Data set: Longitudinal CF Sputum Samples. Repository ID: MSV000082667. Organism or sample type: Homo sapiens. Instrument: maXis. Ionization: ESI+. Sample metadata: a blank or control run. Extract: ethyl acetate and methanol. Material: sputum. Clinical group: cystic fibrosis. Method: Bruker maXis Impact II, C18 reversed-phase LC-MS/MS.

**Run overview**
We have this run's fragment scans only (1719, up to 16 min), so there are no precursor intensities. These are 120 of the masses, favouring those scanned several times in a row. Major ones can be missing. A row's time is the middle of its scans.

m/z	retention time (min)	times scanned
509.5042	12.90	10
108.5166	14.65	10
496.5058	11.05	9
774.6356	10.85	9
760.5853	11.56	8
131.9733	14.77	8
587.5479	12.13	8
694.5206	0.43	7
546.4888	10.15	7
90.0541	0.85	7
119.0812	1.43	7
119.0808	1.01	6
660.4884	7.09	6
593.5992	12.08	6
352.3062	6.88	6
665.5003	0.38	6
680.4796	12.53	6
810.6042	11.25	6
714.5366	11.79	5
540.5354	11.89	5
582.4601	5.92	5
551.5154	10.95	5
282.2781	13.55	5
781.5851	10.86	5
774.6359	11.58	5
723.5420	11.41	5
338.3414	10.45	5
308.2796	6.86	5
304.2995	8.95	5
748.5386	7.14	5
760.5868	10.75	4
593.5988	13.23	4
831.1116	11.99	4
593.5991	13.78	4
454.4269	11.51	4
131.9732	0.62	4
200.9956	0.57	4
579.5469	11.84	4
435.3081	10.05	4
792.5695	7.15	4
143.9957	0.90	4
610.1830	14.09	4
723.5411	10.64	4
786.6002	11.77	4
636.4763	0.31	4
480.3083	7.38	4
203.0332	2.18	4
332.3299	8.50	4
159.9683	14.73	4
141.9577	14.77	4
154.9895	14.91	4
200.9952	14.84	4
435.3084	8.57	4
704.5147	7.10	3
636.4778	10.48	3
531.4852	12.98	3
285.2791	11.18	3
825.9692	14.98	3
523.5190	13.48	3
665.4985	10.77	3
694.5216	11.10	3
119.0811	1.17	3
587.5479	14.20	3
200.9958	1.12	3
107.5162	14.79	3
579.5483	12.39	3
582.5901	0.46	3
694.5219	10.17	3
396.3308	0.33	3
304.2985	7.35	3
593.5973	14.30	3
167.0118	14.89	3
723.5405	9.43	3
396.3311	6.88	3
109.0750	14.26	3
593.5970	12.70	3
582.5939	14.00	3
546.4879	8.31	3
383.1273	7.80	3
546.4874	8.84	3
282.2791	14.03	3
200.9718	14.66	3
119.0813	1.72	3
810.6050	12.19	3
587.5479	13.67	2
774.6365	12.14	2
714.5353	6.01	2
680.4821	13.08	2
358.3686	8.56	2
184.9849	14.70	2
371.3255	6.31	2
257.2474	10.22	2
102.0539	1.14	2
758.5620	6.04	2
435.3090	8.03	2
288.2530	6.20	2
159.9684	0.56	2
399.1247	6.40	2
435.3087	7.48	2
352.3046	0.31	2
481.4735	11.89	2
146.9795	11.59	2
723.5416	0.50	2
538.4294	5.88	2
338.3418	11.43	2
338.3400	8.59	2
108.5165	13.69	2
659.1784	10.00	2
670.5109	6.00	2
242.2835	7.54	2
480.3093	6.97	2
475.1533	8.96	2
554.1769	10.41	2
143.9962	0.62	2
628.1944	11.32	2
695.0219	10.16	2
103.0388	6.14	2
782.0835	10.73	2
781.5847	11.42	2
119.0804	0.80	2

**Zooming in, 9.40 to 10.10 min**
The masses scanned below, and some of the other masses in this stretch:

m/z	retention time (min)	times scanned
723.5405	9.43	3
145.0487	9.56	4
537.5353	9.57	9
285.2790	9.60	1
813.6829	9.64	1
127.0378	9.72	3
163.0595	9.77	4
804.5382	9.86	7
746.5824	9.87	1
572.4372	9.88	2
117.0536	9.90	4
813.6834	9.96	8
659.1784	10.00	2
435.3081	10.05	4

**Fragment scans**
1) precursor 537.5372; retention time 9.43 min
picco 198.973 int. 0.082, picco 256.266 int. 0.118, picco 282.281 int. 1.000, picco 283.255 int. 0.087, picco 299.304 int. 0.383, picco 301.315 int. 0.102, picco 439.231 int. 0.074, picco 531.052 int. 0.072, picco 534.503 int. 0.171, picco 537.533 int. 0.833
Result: Tentative composition C34H69N2O2+.

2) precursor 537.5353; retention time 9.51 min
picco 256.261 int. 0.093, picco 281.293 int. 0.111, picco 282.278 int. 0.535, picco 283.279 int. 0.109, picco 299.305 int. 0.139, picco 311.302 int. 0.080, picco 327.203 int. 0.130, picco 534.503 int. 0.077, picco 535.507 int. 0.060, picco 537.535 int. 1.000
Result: Tentative composition C34H69N2O2+. This scan alone may not settle the call. Confidence 0.72.
Structure candidates for C34H68N2O2 [M+H]+, most likely first: N-[2-(hexadecanoylamino)ethyl]hexadecanamide, CCCCCCCCCCCCCCCC(=O)NCCNC(=O)CCCCCCCCCCCCCCC: 0.24; other: 0.76
Peak assignments: m/z 537.535 C34H69N2O2+ precursor; m/z 311.302 C19H39N2O+; m/z 299.305 C18H39N2O+; m/z 282.278 C18H36NO+; m/z 281.293 C18H37N2+; m/z 256.261 C16H34NO+

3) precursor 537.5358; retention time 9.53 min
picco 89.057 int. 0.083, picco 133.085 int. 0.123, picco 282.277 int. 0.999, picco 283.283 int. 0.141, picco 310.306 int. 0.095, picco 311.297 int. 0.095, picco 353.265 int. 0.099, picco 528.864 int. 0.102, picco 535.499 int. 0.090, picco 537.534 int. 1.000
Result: Tentative composition C34H69N2O2+. This scan alone may not settle the call. Confidence 0.72.
Structure candidates for C34H68N2O2 [M+H]+, most likely first: N-[2-(hexadecanoylamino)ethyl]hexadecanamide, CCCCCCCCCCCCCCCC(=O)NCCNC(=O)CCCCCCCCCCCCCCC: 0.24; other: 0.76
Peak assignments: m/z 537.534 C34H69N2O2+ precursor; m/z 282.277 C18H36NO+

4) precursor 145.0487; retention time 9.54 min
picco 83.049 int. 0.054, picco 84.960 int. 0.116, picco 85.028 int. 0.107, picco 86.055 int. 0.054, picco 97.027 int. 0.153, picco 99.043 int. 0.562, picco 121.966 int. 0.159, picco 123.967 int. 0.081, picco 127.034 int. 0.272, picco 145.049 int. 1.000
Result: Tentative composition C6H9O4+. This ion alone may not settle the call. Confidence 0.69.
Peak assignments: m/z 145.049 C6H9O4+ precursor; m/z 99.043 C5H7O2+ (CH2O2 lost); m/z 97.027 C5H5O2+ (CH4O2 lost); m/z 85.028 C4H5O2+ (C2H4O2 lost); m/z 83.049 C5H7O+ (CH2O3 lost)

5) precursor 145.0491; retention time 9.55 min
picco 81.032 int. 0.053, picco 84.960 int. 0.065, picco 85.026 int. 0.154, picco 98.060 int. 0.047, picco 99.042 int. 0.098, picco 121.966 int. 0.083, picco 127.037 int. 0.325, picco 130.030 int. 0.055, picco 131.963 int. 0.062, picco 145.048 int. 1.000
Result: The ion is C6H9O4+. This ion alone may not settle the call.

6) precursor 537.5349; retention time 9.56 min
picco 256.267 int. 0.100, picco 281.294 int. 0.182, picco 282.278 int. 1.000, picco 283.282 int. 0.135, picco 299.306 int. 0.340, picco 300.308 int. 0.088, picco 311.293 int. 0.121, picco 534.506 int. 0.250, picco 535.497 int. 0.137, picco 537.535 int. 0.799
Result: Tentative composition C34H69N2O2+. Confidence 0.54.
Structure candidates for C34H68N2O2 [M+H]+, most likely first: N-[2-(hexadecanoylamino)ethyl]hexadecanamide, CCCCCCCCCCCCCCCC(=O)NCCNC(=O)CCCCCCCCCCCCCCC: 0.20; 2-hexyl-N-[2-(2-hexyldecanoylamino)ethyl]decanamide, CCCCCCCCC(CCCCCC)C(=O)NCCNC(=O)C(CCCCCC)CCCCCCCC: 0.03; other: 0.77
Peak assignments: m/z 537.535 C34H69N2O2+ precursor; m/z 311.293 C20H39O2+; m/z 299.306 C18H39N2O+; m/z 282.278 C18H36NO+; m/z 281.294 C18H37N2+

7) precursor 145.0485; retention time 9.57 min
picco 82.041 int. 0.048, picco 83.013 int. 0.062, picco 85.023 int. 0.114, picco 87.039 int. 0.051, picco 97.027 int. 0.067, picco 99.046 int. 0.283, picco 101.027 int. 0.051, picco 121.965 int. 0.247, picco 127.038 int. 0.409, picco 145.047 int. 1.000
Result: Precursor loses H2O to 127.038. By mass alone: 83.013 C4H3O2+. Formula: undetermined. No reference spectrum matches.

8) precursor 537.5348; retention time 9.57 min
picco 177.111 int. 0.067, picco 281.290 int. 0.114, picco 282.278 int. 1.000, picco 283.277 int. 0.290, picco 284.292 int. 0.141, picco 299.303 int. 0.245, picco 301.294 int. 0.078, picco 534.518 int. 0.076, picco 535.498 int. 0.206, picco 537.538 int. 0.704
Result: Likely formula C34H68N2O2 ([M+H]+, ion C34H69N2O2+). Confidence 0.74.
Structure candidates for C34H68N2O2 [M+H]+, most likely first: N-[2-(hexadecanoylamino)ethyl]hexadecanamide, CCCCCCCCCCCCCCCC(=O)NCCNC(=O)CCCCCCCCCCCCCCC: 0.38; 2-hexyl-N-[2-(2-hexyldecanoylamino)ethyl]decanamide, CCCCCCCCC(CCCCCC)C(=O)NCCNC(=O)C(CCCCCC)CCCCCCCC: 0.04; other: 0.58
Peak assignments: m/z 537.538 C34H69N2O2+ precursor; m/z 299.303 C18H39N2O+; m/z 284.292 C18H38NO+; m/z 282.278 C18H36NO+

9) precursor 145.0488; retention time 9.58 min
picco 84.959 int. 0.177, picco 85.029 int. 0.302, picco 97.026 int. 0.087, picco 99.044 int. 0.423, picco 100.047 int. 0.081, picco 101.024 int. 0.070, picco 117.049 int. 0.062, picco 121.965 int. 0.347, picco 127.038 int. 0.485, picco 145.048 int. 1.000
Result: The ion is C6H9O4+. Confidence 1.00.
Peak assignments: m/z 145.048 C6H9O4+ precursor; m/z 127.038 C6H7O3+ (H2O lost); m/z 101.024 C4H5O3+ (C2H4O lost); m/z 99.044 C5H7O2+ (CH2O2 lost); m/z 85.029 C4H5O2+ (C2H4O2 lost)

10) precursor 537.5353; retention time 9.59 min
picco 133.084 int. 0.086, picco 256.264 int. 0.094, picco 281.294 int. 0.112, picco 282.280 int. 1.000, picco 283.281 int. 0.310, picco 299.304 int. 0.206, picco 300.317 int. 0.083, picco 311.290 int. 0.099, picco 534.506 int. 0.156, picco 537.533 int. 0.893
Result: Tentative composition C34H69N2O2+. This scan alone may not settle the call. Confidence 0.72.
Structure candidates for C34H68N2O2 [M+H]+, most likely first: N-[2-(hexadecanoylamino)ethyl]hexadecanamide, CCCCCCCCCCCCCCCC(=O)NCCNC(=O)CCCCCCCCCCCCCCC: 0.24; other: 0.76
Peak assignments: m/z 537.533 C34H69N2O2+ precursor; m/z 299.304 C18H39N2O+; m/z 282.280 C18H36NO+; m/z 281.294 C18H37N2+; m/z 256.264 C16H34NO+

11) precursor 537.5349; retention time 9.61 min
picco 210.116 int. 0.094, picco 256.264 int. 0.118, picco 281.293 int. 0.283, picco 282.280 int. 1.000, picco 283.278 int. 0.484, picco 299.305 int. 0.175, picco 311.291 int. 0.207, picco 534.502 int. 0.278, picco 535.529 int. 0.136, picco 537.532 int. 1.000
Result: Tentative composition C34H69N2O2+. This scan alone may not settle the call. Confidence 0.72.
Structure candidates for C34H68N2O2 [M+H]+, most likely first: N-[2-(hexadecanoylamino)ethyl]hexadecanamide, CCCCCCCCCCCCCCCC(=O)NCCNC(=O)CCCCCCCCCCCCCCC: 0.24; other: 0.76
Peak assignments: m/z 537.532 C34H69N2O2+ precursor; m/z 311.291 C20H39O2+; m/z 299.305 C18H39N2O+; m/z 282.280 C18H36NO+; m/z 281.293 C18H37N2+; m/z 256.264 C16H34NO+

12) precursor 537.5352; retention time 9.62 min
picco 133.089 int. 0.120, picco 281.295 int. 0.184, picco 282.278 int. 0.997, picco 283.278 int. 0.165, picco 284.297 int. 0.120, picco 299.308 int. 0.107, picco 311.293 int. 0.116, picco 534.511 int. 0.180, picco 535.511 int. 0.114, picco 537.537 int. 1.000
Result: Tentative composition C34H69N2O2+. Confidence 0.57.
Structure candidates for C34H68N2O2 [M+H]+, most likely first: N-[2-(hexadecanoylamino)ethyl]hexadecanamide, CCCCCCCCCCCCCCCC(=O)NCCNC(=O)CCCCCCCCCCCCCCC: 0.38; other: 0.62
Peak assignments: m/z 537.537 C34H69N2O2+ precursor; m/z 311.293 C20H39O2+; m/z 282.278 C18H36NO+; m/z 281.295 C18H37N2+

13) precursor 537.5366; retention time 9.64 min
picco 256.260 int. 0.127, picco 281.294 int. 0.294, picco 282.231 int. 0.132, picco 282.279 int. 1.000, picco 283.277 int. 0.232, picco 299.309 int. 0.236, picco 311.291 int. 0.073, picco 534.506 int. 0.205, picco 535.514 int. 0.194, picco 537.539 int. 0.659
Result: Tentative composition C34H69N2O2+. This scan alone may not settle the call. Confidence 0.72.
Structure candidates for C34H68N2O2 [M+H]+, most likely first: N-[2-(hexadecanoylamino)ethyl]hexadecanamide, CCCCCCCCCCCCCCCC(=O)NCCNC(=O)CCCCCCCCCCCCCCC: 0.24; other: 0.76
Peak assignments: m/z 537.539 C34H69N2O2+ precursor; m/z 311.291 C20H39O2+; m/z 282.279 C18H36NO+; m/z 281.294 C18H37N2+

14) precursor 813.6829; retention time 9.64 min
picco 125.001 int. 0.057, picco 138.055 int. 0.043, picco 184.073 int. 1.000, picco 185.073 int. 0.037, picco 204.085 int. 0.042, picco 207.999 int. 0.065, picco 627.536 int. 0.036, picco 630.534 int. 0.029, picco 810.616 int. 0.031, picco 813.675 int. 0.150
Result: sphingomyelin; SM 42:2;O2; C47H93N2O6P; [M+H]+.
Peak assignments: m/z 813.675 C47H94N2O6P+ precursor; m/z 207.999 C5H7NO6P+; m/z 184.073 C5H15NO4P+; m/z 138.055 C7H8NO2+

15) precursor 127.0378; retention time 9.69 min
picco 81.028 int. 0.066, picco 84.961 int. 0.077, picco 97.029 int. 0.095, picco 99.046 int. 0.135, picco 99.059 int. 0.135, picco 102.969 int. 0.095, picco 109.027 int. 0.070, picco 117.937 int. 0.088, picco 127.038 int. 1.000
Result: Tentative composition C6H7O3+. This scan alone may not settle the call.

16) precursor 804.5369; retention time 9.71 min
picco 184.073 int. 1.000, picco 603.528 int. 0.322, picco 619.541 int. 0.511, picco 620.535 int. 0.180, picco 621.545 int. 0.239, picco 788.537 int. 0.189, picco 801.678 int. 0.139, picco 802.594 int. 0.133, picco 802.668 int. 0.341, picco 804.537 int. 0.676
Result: Tentative composition C42H79NO11P+. Confidence 0.57.
Peak assignments: m/z 804.537 C42H79NO11P+ precursor; m/z 621.545 C39H73O5+; m/z 620.535 C35H75NO5P+; m/z 619.541 C36H76O5P+; m/z 184.073 C5H15NO4P+

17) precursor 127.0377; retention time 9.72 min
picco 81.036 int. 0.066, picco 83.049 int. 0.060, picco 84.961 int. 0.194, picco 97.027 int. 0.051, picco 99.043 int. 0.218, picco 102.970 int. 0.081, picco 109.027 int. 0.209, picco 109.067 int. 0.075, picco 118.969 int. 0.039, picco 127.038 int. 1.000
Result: The ion is C6H7O3+. Confidence 0.91.
Peak assignments: m/z 127.038 C6H7O3+ precursor; m/z 109.027 C6H5O2+ (H2O lost); m/z 99.043 C5H7O2+ (CO lost); m/z 97.027 C5H5O2+ (CH2O lost); m/z 83.049 C5H7O+ (CO2 lost)

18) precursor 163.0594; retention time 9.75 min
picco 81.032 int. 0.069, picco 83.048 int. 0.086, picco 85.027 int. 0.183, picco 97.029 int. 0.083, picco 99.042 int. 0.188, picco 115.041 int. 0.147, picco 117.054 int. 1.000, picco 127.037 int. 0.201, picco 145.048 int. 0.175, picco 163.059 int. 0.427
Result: The ion is C6H11O5+. Confidence 1.00.
Peak assignments: m/z 163.059 C6H11O5+ precursor; m/z 117.054 C5H9O3+ (CH2O2 lost); m/z 99.042 C5H7O2+ (CH2O2 + H2O lost); m/z 97.029 C5H5O2+; m/z 85.027 C4H5O2+ (C2H6O3 lost); m/z 83.048 C5H7O+ (CH4O4 lost); m/z 81.032 C5H5O+

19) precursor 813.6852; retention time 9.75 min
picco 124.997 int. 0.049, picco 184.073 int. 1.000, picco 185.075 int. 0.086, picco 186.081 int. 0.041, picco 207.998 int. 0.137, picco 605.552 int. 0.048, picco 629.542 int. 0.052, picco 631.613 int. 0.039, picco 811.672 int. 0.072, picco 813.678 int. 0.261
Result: sphingomyelin; SM 42:2;O2; C47H93N2O6P; [M+H]+.
Peak assignments: m/z 813.678 C47H94N2O6P+ precursor; m/z 184.073 C5H15NO4P+; m/z 124.997 C4HN2O3+

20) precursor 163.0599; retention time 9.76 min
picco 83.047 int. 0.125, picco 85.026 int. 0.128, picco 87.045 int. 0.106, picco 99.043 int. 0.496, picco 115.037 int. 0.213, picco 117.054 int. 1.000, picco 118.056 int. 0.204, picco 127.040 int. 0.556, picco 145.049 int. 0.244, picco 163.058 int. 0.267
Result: The ion is C6H11O5+. This scan alone may not settle the call. Confidence 0.98.
Peak assignments: m/z 145.049 C6H9O4+ (H2O lost); m/z 127.040 C6H7O3+ (2 H2O lost); m/z 117.054 C5H9O3+ (CH2O2 lost); m/z 99.043 C5H7O2+ (CH2O2 + H2O lost)

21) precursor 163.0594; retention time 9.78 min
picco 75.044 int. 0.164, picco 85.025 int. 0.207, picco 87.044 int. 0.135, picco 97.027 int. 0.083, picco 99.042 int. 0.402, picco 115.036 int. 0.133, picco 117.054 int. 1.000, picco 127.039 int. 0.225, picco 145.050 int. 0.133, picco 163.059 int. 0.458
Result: The ion is C6H11O5+. Confidence 1.00.
Peak assignments: m/z 163.059 C6H11O5+ precursor; m/z 145.050 C6H9O4+ (H2O lost); m/z 127.039 C6H7O3+ (2 H2O lost); m/z 117.054 C5H9O3+ (CH2O2 lost); m/z 99.042 C5H7O2+ (CH2O2 + H2O lost); m/z 87.044 C4H7O2+ (C2H4O3 lost); m/z 75.044 C3H7O2+ (C3H4O3 lost)

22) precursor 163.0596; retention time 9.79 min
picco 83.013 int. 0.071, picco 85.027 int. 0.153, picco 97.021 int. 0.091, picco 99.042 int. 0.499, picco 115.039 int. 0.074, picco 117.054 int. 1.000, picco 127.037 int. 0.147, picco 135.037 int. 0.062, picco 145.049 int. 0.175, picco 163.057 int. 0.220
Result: The ion is C6H11O5+. This scan alone may not settle the call. Confidence 0.98.
Peak assignments: m/z 145.049 C6H9O4+ (H2O lost); m/z 127.037 C6H7O3+ (2 H2O lost); m/z 117.054 C5H9O3+ (CH2O2 lost); m/z 115.039 C5H7O3+ (CH4O2 lost); m/z 85.027 C4H5O2+ (C2H6O3 lost); m/z 83.013 C4H3O2+

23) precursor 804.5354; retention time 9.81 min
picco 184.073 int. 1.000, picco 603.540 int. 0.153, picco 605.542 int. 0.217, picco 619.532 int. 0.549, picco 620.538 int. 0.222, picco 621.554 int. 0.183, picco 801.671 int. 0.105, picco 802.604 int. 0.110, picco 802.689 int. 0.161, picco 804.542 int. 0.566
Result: Likely formula C42H78NO11P ([M+H]+, ion C42H79NO11P+). Confidence 0.89.
Peak assignments: m/z 804.542 C42H79NO11P+ precursor; m/z 619.532 C39H71O5+; m/z 184.073 C5H15NO4P+

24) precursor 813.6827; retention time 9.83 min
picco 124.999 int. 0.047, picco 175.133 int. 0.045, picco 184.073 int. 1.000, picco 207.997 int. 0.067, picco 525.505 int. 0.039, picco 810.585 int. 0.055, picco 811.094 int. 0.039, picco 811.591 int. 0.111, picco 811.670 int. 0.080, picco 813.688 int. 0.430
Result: Level 3: SM 42:2;O2 | C47H93N2O6P | [M+H]+.
Peak assignments: m/z 813.688 C47H94N2O6P+ precursor; m/z 184.073 C5H15NO4P+; m/z 175.133 C9H19O3+

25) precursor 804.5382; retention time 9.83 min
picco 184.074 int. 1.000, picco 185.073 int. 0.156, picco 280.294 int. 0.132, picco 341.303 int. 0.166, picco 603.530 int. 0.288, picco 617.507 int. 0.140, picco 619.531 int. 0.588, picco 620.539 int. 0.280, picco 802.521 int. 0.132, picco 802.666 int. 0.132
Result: Likely formula C42H78NO11P ([M+H]+, ion C42H79NO11P+). Confidence 0.92.
Peak assignments: m/z 619.531 C39H71O5+; m/z 341.303 C21H41O3+

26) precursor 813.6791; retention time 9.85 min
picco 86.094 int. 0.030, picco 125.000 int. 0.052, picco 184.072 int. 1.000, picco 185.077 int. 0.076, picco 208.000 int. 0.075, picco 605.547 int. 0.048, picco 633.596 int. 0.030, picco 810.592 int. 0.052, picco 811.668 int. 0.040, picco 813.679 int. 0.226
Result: [M+H]+ of SM 42:2;O2, C47H93N2O6P (rule-based lipid annotation).
Peak assignments: m/z 813.679 C47H94N2O6P+ precursor; m/z 208.000 C5H7NO6P+; m/z 184.072 C5H15NO4P+; m/z 125.000 C2H6O4P+

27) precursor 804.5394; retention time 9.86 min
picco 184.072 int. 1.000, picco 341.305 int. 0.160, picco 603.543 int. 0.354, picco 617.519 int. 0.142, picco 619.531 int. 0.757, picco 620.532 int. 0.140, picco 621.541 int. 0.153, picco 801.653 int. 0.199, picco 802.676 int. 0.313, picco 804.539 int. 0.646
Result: Likely the lipid PS 36:2;O (C42H78NO11P, [M+H]+). Confidence 0.74.
Peak assignments: m/z 804.539 C42H79NO11P+ precursor; m/z 619.531 C39H71O5+; m/z 603.543 C36H76O4P+; m/z 341.305 C21H41O3+; m/z 184.072 C5H15NO4P+

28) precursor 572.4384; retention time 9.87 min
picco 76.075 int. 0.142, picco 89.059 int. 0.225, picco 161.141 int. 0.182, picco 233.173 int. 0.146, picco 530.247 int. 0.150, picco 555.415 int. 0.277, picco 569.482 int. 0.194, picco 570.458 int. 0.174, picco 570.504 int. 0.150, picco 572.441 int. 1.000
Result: Precursor loses NH3 to 555.415. By mass alone: 161.141 C6H17N4O+, 89.059 C4H9O2+, 76.075 C3H10NO+. Possible markers: 89.059 (polyethylene glycol unit). Formula: undetermined. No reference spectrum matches.

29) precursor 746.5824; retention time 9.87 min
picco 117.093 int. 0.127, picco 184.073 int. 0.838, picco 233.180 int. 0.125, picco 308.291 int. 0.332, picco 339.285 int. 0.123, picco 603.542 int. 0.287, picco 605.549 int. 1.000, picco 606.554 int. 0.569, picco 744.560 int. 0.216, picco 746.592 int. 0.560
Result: Formula: undetermined. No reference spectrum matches.

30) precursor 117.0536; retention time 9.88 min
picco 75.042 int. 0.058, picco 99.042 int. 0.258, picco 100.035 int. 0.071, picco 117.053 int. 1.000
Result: Tentative composition C5H9O3+. This scan alone may not settle the call.

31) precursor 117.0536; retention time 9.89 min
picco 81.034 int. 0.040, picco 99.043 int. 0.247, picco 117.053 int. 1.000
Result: Likely formula C5H8O3 ([M+H]+, ion C5H9O3+). This scan alone may not settle the call. Confidence 0.78.
Structure candidates for C5H8O3 [M+H]+, most likely first: Levulinic acid, CC(=O)CCC(=O)O: 0.18; other: 0.82
Peak assignments: m/z 117.053 C5H9O3+ precursor; m/z 99.043 C5H7O2+ (H2O lost); m/z 81.034 C5H5O+ (2 H2O lost)

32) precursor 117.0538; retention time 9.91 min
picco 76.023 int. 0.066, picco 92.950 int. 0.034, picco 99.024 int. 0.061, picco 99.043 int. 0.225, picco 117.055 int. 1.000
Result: Likely formula C5H8O3 ([M+H]+, ion C5H9O3+). Confidence 0.83.
Structure candidates for C5H8O3 [M+H]+, most likely first: Levulinic acid, CC(=O)CCC(=O)O: 0.26; other: 0.74
Peak assignments: m/z 117.055 C5H9O3+ precursor; m/z 99.043 C5H7O2+ (H2O lost)

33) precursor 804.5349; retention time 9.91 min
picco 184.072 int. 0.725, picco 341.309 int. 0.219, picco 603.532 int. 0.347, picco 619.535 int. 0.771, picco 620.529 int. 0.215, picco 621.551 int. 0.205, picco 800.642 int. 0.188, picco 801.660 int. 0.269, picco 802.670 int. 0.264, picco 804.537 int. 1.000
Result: Likely the lipid PS 36:2;O (C42H78NO11P, [M+H]+). Confidence 0.84.
Peak assignments: m/z 804.537 C42H79NO11P+ precursor; m/z 603.532 C39H71O4+; m/z 184.072 C5H15NO4P+

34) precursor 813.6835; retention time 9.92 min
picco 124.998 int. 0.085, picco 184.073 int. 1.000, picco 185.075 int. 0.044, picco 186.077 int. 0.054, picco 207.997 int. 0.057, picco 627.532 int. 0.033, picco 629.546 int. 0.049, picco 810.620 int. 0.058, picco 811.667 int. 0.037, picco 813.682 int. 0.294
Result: sphingomyelin; SM 42:2;O2; C47H93N2O6P; [M+H]+.
Peak assignments: m/z 813.682 C47H94N2O6P+ precursor; m/z 184.073 C5H15NO4P+

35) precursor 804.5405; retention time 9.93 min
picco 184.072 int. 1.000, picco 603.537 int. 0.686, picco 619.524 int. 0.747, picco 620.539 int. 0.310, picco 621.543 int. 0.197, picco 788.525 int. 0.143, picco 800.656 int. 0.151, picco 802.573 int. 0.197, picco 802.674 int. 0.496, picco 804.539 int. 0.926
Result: Tentatively the lipid PS 36:2;O (C42H78NO11P, [M+H]+). Confidence 0.57.
Peak assignments: m/z 804.539 C42H79NO11P+ precursor; m/z 621.543 C39H73O5+; m/z 603.537 C39H71O4+; m/z 184.072 C5H15NO4P+

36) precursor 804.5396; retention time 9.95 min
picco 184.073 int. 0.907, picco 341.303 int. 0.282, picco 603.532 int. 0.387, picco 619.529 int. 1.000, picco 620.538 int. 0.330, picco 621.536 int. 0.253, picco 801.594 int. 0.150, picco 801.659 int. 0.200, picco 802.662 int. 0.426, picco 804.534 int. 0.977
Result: Likely the lipid PS 36:2;O (C42H78NO11P, [M+H]+). Confidence 0.85.
Peak assignments: m/z 804.534 C42H79NO11P+ precursor; m/z 620.538 C35H75NO5P+; m/z 619.529 C39H71O5+; m/z 603.532 C39H71O4+; m/z 341.303 C21H41O3+; m/z 184.073 C5H15NO4P+

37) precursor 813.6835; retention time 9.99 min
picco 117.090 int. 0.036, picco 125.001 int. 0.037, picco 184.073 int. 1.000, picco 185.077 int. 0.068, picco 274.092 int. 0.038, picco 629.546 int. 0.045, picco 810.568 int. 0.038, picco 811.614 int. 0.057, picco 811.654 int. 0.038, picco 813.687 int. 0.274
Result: Level 3: SM 42:2;O2 | C47H93N2O6P | [M+H]+.
Peak assignments: m/z 813.687 C47H94N2O6P+ precursor; m/z 184.073 C5H15NO4P+

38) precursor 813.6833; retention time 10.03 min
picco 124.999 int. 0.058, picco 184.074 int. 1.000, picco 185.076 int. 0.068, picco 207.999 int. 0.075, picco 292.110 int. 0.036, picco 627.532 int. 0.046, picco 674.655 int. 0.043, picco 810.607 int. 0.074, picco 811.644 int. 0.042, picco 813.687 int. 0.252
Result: [M+H]+ of SM 42:2;O2, C47H93N2O6P (rule-based lipid annotation).
Peak assignments: m/z 813.687 C47H94N2O6P+ precursor; m/z 674.655 C41H89NO3P+; m/z 207.999 C5H7NO6P+

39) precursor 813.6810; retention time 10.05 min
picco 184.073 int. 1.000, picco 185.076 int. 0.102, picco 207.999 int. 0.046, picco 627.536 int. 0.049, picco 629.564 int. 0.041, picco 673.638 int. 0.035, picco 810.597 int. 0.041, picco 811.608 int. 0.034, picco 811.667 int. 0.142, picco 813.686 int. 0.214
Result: [M+H]+ of SM 42:2;O2, C47H93N2O6P (rule-based lipid annotation).
Peak assignments: m/z 813.686 C47H94N2O6P+ precursor; m/z 629.564 C38H78O4P+; m/z 207.999 C5H7NO6P+; m/z 184.073 C5H15NO4P+

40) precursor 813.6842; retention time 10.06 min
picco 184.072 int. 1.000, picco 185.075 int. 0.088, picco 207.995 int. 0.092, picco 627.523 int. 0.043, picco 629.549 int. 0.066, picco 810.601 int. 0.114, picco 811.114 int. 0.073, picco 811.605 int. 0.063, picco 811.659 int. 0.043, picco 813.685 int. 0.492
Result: SM 42:2;O2, C47H93N2O6P, [M+H]+; sphingomyelin by its class-specific fragments. Sum composition; the individual chains are not resolved.
Peak assignments: m/z 813.685 C47H94N2O6P+ precursor; m/z 184.072 C5H15NO4P+

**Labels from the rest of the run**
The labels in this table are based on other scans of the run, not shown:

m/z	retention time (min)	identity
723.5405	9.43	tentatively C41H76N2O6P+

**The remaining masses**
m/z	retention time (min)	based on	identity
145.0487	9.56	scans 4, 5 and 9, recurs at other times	tentatively C6H9O4+ (perhaps background, or a peak's tail)
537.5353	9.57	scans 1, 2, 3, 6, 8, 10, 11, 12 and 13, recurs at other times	probably C34H68N2O2 [M+H]+ (perhaps background, or a peak's tail)
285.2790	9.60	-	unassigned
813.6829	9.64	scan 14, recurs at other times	SM 42:2;O2, C47H93N2O6P [M+H]+ (perhaps background, or a peak's tail)
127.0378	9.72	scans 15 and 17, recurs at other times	tentatively C6H7O3+ (perhaps background, or a peak's tail)
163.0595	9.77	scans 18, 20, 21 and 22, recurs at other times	C6H11O5+ (perhaps background, or a peak's tail)
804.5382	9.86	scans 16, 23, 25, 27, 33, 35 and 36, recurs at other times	likely PS 36:2;O, C42H78NO11P [M+H]+ (perhaps background, or a peak's tail)
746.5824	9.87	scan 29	unassigned
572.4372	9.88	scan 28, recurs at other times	unassigned (perhaps background, or a peak's tail)
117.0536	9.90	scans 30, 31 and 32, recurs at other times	probably C5H8O3 [M+H]+ (perhaps background, or a peak's tail)
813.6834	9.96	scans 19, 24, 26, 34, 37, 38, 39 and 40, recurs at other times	SM 42:2;O2, C47H93N2O6P [M+H]+ (perhaps background, or a peak's tail)
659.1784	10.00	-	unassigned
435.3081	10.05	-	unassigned